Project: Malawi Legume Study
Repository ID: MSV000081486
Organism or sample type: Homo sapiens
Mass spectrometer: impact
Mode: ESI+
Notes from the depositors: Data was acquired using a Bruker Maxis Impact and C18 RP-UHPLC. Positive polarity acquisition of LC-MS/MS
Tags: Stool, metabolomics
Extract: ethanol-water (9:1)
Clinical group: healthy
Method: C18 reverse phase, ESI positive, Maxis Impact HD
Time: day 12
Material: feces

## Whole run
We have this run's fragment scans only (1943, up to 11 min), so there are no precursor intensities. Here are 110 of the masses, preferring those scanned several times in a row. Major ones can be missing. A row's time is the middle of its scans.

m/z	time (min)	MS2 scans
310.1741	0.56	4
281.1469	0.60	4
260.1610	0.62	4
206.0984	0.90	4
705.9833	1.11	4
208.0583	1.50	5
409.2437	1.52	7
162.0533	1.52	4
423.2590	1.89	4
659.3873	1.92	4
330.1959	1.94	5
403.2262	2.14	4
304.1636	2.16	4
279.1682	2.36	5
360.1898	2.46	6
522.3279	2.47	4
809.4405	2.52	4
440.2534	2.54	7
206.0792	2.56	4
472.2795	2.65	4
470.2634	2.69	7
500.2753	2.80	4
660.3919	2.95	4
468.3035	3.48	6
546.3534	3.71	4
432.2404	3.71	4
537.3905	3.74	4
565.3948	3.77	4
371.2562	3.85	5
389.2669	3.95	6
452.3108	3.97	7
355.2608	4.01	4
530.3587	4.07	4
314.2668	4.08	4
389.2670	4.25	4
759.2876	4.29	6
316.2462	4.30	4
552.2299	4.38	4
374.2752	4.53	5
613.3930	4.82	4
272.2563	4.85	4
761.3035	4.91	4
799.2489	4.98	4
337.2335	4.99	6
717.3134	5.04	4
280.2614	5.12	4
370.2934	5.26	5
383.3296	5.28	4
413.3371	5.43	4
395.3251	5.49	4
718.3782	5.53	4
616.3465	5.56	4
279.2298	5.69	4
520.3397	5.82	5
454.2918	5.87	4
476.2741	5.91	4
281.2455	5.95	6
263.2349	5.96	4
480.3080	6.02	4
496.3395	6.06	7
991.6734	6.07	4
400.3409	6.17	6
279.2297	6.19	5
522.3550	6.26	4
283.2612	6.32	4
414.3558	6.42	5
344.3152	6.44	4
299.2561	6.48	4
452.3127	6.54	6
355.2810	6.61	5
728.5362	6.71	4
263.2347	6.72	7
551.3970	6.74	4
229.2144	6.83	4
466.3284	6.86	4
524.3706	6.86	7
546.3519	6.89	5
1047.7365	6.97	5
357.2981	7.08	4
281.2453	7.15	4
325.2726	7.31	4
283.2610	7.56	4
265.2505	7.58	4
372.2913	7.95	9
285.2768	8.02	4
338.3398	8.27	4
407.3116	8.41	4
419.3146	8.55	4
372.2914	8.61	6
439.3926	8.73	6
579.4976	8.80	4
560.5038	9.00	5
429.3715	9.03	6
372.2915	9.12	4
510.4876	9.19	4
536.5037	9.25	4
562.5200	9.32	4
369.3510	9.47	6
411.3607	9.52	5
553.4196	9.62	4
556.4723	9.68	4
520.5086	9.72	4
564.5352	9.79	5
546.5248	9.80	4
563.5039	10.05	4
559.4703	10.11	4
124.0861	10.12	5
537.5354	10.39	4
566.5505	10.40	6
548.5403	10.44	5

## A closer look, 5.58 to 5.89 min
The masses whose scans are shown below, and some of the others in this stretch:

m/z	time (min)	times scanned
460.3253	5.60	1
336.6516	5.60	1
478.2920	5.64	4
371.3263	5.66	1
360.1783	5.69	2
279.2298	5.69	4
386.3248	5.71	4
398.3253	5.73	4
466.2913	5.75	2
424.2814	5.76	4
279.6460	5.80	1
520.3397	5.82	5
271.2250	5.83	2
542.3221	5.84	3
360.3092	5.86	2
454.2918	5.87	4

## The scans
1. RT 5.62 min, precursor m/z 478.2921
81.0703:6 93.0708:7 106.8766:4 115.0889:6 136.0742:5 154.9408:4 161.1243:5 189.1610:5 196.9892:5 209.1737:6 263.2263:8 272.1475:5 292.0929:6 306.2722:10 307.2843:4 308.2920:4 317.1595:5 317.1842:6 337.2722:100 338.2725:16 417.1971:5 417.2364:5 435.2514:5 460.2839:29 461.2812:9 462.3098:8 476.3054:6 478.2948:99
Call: Likely the lipid LPE 18:2 (C23H44NO7P, [M+H]+). Estimated probability 0.74.
Fragment ions:
m/z 81.0703 C6H9+
m/z 93.0708 C7H9+
m/z 136.0742 C8H10NO+
m/z 189.1610 C14H21+
m/z 292.0929 C11H19NO6P+
m/z 308.2920 C20H38NO+
m/z 317.1842 C16H30O4P+
m/z 337.2722 C21H37O3+
m/z 417.2364 C21H38O6P+ (loss of C2H7NO)
m/z 435.2514 C21H40O7P+ (loss of C2H5N)
m/z 460.2839 C23H43NO6P+ (loss of H2O)
m/z 478.2948 precursor

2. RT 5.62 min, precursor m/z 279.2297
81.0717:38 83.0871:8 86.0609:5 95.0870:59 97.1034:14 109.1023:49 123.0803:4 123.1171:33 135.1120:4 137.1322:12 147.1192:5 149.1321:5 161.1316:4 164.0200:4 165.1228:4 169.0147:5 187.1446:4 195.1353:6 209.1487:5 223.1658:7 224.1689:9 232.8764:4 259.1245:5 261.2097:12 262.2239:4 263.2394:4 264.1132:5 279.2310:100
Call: Ion formula C18H31O2+; adduct and structure open. Possibly formed in the source. Estimated probability 0.97.
Fragment ions:
m/z 83.0871 C6H11+
m/z 95.0870 C7H11+
m/z 109.1023 C8H13+
m/z 123.0803 C8H11O+
m/z 123.1171 C9H15+
m/z 137.1322 C10H17+
m/z 149.1321 C11H17+
m/z 161.1316 C12H17+
m/z 195.1353 C12H19O2+ (loss of C6H12)
m/z 279.2310 precursor

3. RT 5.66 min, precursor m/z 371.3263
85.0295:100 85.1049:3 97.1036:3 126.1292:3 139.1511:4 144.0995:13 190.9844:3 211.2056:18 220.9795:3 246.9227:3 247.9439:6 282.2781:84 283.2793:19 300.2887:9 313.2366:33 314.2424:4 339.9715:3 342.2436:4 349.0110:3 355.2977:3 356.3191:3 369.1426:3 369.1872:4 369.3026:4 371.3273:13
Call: Ion formula probably C21H43N2O3+. Estimated probability 0.61.
Fragment ions:
m/z 85.0295 C4H5O2+
m/z 144.0995 C7H14NO2+
m/z 211.2056 C14H27O+
m/z 282.2781 C18H36NO+ (loss of C3H7NO2)
m/z 300.2887 C18H38NO2+ (loss of C3H5NO)
m/z 371.3273 precursor

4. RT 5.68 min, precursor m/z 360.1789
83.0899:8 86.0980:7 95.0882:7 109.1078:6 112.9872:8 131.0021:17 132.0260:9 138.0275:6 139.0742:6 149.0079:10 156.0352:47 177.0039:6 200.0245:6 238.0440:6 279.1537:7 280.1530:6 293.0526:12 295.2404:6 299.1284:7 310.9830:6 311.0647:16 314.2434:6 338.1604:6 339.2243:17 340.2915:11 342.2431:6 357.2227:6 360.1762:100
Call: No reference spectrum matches. No formula scored well. Fragments with one fitting formula: 138.0275 C5H4N3O2+, 86.0980 C5H12N+.

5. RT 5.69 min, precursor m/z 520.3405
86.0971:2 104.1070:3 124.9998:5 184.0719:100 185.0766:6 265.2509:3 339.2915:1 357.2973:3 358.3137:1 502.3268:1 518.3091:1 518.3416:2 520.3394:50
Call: Ion C26H51NO7P+, likely [M+H]+ of C26H50NO7P; structure open. Estimated probability 0.96. Likely class: Glycerophospholipids.
Fragment ions:
m/z 124.9998 C2H6O4P+
m/z 184.0719 C5H15NO4P+
m/z 520.3394 precursor

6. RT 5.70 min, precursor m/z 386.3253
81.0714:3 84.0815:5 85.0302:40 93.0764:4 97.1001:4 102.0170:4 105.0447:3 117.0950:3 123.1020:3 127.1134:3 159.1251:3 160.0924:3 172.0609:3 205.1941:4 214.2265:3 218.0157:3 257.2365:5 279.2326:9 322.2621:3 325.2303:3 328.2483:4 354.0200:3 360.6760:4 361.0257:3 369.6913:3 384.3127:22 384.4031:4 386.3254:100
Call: Ion formula probably C22H44NO4+.

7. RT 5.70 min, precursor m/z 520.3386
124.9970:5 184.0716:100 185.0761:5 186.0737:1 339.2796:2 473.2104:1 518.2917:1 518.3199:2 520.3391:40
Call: Likely the lipid LPC 18:2 (C26H50NO7P, [M+H]+). Estimated probability 0.84.
Fragment ions:
m/z 184.0716 C5H15NO4P+
m/z 520.3391 precursor

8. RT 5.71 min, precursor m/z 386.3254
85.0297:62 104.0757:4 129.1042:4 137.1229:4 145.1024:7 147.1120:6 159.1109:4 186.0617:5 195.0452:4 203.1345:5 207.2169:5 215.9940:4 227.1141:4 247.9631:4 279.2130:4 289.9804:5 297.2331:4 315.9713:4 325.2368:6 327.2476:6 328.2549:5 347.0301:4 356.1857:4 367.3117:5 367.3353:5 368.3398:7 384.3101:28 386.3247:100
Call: Ion formula probably C22H44NO4+. Estimated probability 0.59.
Fragment ions:
m/z 85.0297 C4H5O2+
m/z 145.1024 C11H13+
m/z 386.3247 precursor

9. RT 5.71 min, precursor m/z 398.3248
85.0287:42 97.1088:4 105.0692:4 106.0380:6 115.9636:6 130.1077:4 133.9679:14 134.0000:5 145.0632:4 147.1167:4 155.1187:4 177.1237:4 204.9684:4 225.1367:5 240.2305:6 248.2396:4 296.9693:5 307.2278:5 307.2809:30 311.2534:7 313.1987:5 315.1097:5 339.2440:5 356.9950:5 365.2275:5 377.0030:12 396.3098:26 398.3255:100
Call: Ion formula probably C23H44NO4+.

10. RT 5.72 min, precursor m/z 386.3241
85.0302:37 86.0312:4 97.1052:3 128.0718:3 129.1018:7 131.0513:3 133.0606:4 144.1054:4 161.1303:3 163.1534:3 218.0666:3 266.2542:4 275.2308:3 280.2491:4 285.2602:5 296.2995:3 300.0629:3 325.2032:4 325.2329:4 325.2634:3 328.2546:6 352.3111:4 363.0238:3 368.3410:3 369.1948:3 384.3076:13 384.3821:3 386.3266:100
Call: Ion formula probably C22H44NO4+. This scan alone may not settle the call.

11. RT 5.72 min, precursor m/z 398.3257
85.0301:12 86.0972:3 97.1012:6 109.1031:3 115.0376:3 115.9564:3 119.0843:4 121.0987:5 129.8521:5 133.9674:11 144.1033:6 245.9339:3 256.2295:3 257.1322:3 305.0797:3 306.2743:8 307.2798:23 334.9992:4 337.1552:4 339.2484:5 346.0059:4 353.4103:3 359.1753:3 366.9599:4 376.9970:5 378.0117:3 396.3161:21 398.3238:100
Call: Ion formula probably C23H44NO4+. This scan alone may not settle the call.

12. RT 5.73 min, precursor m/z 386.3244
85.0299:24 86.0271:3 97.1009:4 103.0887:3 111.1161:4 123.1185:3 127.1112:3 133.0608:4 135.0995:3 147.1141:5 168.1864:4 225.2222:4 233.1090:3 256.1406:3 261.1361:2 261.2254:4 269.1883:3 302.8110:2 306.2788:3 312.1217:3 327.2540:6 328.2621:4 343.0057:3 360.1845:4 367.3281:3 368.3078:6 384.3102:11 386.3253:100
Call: Ion formula probably C22H44NO4+.

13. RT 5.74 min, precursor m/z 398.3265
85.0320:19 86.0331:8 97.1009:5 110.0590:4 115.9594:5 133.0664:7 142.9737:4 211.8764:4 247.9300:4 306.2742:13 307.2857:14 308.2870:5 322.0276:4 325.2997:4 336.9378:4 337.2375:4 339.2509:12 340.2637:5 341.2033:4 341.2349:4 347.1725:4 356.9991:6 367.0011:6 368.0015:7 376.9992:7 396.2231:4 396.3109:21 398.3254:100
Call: Ion formula probably C23H44NO4+. This scan alone may not settle the call.

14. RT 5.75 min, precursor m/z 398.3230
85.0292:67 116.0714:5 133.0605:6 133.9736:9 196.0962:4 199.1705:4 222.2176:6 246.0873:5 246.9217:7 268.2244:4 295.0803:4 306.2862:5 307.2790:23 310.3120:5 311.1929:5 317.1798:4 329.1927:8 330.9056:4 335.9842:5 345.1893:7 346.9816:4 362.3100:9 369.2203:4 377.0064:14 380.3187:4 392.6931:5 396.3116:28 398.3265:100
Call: Ion formula probably C23H44NO4+.

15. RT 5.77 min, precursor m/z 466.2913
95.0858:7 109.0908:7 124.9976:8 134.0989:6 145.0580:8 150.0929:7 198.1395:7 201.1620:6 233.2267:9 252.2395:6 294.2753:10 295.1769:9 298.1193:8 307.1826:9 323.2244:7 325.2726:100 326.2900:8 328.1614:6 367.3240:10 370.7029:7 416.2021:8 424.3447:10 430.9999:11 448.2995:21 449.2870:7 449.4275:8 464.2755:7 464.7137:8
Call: LPE 17:1, C22H44NO7P, [M+H]+; lysophosphatidylethanolamine by its class-specific fragments. The chain is known only by its carbons and double bonds.
Fragment ions:
m/z 95.0858 C7H11+
m/z 201.1620 C15H21+
m/z 233.2267 C17H29+
m/z 294.2753 C19H36NO+
m/z 323.2244 C19H31O4+
m/z 325.2726 C20H37O3+

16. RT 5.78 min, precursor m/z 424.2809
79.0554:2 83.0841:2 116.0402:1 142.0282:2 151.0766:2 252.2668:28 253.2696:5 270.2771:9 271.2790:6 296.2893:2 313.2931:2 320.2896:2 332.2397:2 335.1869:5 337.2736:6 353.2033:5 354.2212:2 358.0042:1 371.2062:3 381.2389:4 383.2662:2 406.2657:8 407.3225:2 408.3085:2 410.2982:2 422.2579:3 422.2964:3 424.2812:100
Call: Ion formula probably C20H43NO6P+. This scan alone may not settle the call. Estimated probability 0.82.
Fragment ions:
m/z 79.0554 C6H7+
m/z 83.0841 C6H11+
m/z 151.0766 C9H11O2+
m/z 252.2668 C17H34N+
m/z 270.2771 C17H36NO+
m/z 354.2212 C19H33NO3P+
m/z 381.2389 C18H38O6P+ (loss of C2H5N)
m/z 406.2657 C20H41NO5P+ (loss of H2O)
m/z 424.2812 precursor

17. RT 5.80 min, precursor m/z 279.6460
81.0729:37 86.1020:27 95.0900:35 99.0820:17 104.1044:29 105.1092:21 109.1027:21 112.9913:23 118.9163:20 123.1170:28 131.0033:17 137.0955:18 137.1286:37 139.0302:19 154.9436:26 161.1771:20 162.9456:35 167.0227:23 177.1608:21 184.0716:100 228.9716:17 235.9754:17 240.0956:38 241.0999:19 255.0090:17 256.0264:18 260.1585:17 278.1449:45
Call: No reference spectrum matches. No formula scored well.

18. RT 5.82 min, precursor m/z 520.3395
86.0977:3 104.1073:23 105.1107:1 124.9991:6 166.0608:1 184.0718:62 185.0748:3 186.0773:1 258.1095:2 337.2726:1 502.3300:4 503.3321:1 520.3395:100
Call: LPC 18:2, C26H50NO7P, [M+H]+; lysophosphatidylcholine by its class-specific fragments. The chain is known only by its carbons and double bonds.
Fragment ions:
m/z 86.0977 C5H12N+
m/z 104.1073 C5H14NO+
m/z 124.9991 C2H6O4P+
m/z 184.0718 C5H15NO4P+
m/z 502.3300 C26H49NO6P+ (loss of H2O)
m/z 520.3395 precursor

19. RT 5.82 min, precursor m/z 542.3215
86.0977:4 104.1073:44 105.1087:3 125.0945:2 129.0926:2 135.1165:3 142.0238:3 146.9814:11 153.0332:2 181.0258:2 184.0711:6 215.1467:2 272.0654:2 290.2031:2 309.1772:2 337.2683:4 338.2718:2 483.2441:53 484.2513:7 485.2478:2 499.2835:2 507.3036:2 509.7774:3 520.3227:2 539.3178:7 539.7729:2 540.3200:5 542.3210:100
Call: Elutes with scan 7, and together they fit one molecule, C26H50NO7P, as [M+H]+ there and [M+Na]+ here. The ion is then C26H50NNaO7P+.
Fragment ions:
m/z 86.0977 C5H12N+
m/z 104.1073 C5H14NO+
m/z 135.1165 C10H15+
m/z 146.9814 C2H5NaO4P+
m/z 483.2441 C23H41NaO7P+ (loss of C3H9N)
m/z 542.3210 precursor

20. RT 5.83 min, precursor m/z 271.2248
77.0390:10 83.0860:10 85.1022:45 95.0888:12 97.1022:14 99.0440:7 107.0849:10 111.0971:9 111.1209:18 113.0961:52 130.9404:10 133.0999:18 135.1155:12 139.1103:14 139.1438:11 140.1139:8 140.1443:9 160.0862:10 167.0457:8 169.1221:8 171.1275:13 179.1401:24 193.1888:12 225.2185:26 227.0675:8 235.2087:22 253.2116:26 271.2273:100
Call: Ion formula C16H31O3+; adduct and structure open.

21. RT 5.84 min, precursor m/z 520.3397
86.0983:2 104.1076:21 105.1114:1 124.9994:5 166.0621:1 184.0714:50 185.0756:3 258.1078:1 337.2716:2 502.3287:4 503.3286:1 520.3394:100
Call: Fragments are those of a lysophosphatidylcholine. Mass fits LPC 18:2, C26H50NO7P, as [M+H]+. Double-bond position and branching are not determined.
Fragment ions:
m/z 104.1076 C5H14NO+
m/z 124.9994 C2H6O4P+
m/z 184.0714 C5H15NO4P+
m/z 502.3287 C26H49NO6P+ (loss of H2O)
m/z 520.3394 precursor

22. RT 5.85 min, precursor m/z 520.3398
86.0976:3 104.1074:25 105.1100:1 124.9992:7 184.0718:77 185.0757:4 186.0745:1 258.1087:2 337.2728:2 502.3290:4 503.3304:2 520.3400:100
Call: lysophosphatidylcholine; LPC 18:2; C26H50NO7P; [M+H]+. The chain is known only by its carbons and double bonds.
Fragment ions:
m/z 86.0976 C5H12N+
m/z 104.1074 C5H14NO+
m/z 124.9992 C2H6O4P+
m/z 184.0718 C5H15NO4P+
m/z 502.3290 C26H49NO6P+ (loss of H2O)
m/z 520.3400 precursor

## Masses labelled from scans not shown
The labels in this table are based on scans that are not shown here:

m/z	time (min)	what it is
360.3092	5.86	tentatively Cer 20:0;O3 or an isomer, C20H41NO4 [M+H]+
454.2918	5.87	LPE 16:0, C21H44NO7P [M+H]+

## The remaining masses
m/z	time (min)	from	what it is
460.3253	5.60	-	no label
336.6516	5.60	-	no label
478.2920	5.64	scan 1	likely LPE 18:2, C23H44NO7P [M+H]+
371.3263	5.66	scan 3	tentatively C21H43N2O3+
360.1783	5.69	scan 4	no label
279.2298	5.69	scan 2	C18H31O2+
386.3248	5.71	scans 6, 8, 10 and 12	tentatively C22H44NO4+
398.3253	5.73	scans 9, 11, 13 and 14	tentatively C23H44NO4+
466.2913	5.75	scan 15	LPE 17:1, C22H44NO7P [M+H]+
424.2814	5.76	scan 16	tentatively C20H43NO6P+
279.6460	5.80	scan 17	no label
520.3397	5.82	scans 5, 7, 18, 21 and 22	likely LPC 18:2, C26H50NO7P [M+H]+
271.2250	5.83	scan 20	probably C16H31O3+
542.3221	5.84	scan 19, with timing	probably [M+Na]+ of the molecule that gives 520.3397 (likely LPC 18:2)

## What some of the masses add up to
- At 5.82 min, 2 masses probably come from one molecule, likely LPC 18:2 (C26H50NO7P): 520.3397 [M+H]+ and 542.3221 [M+Na]+.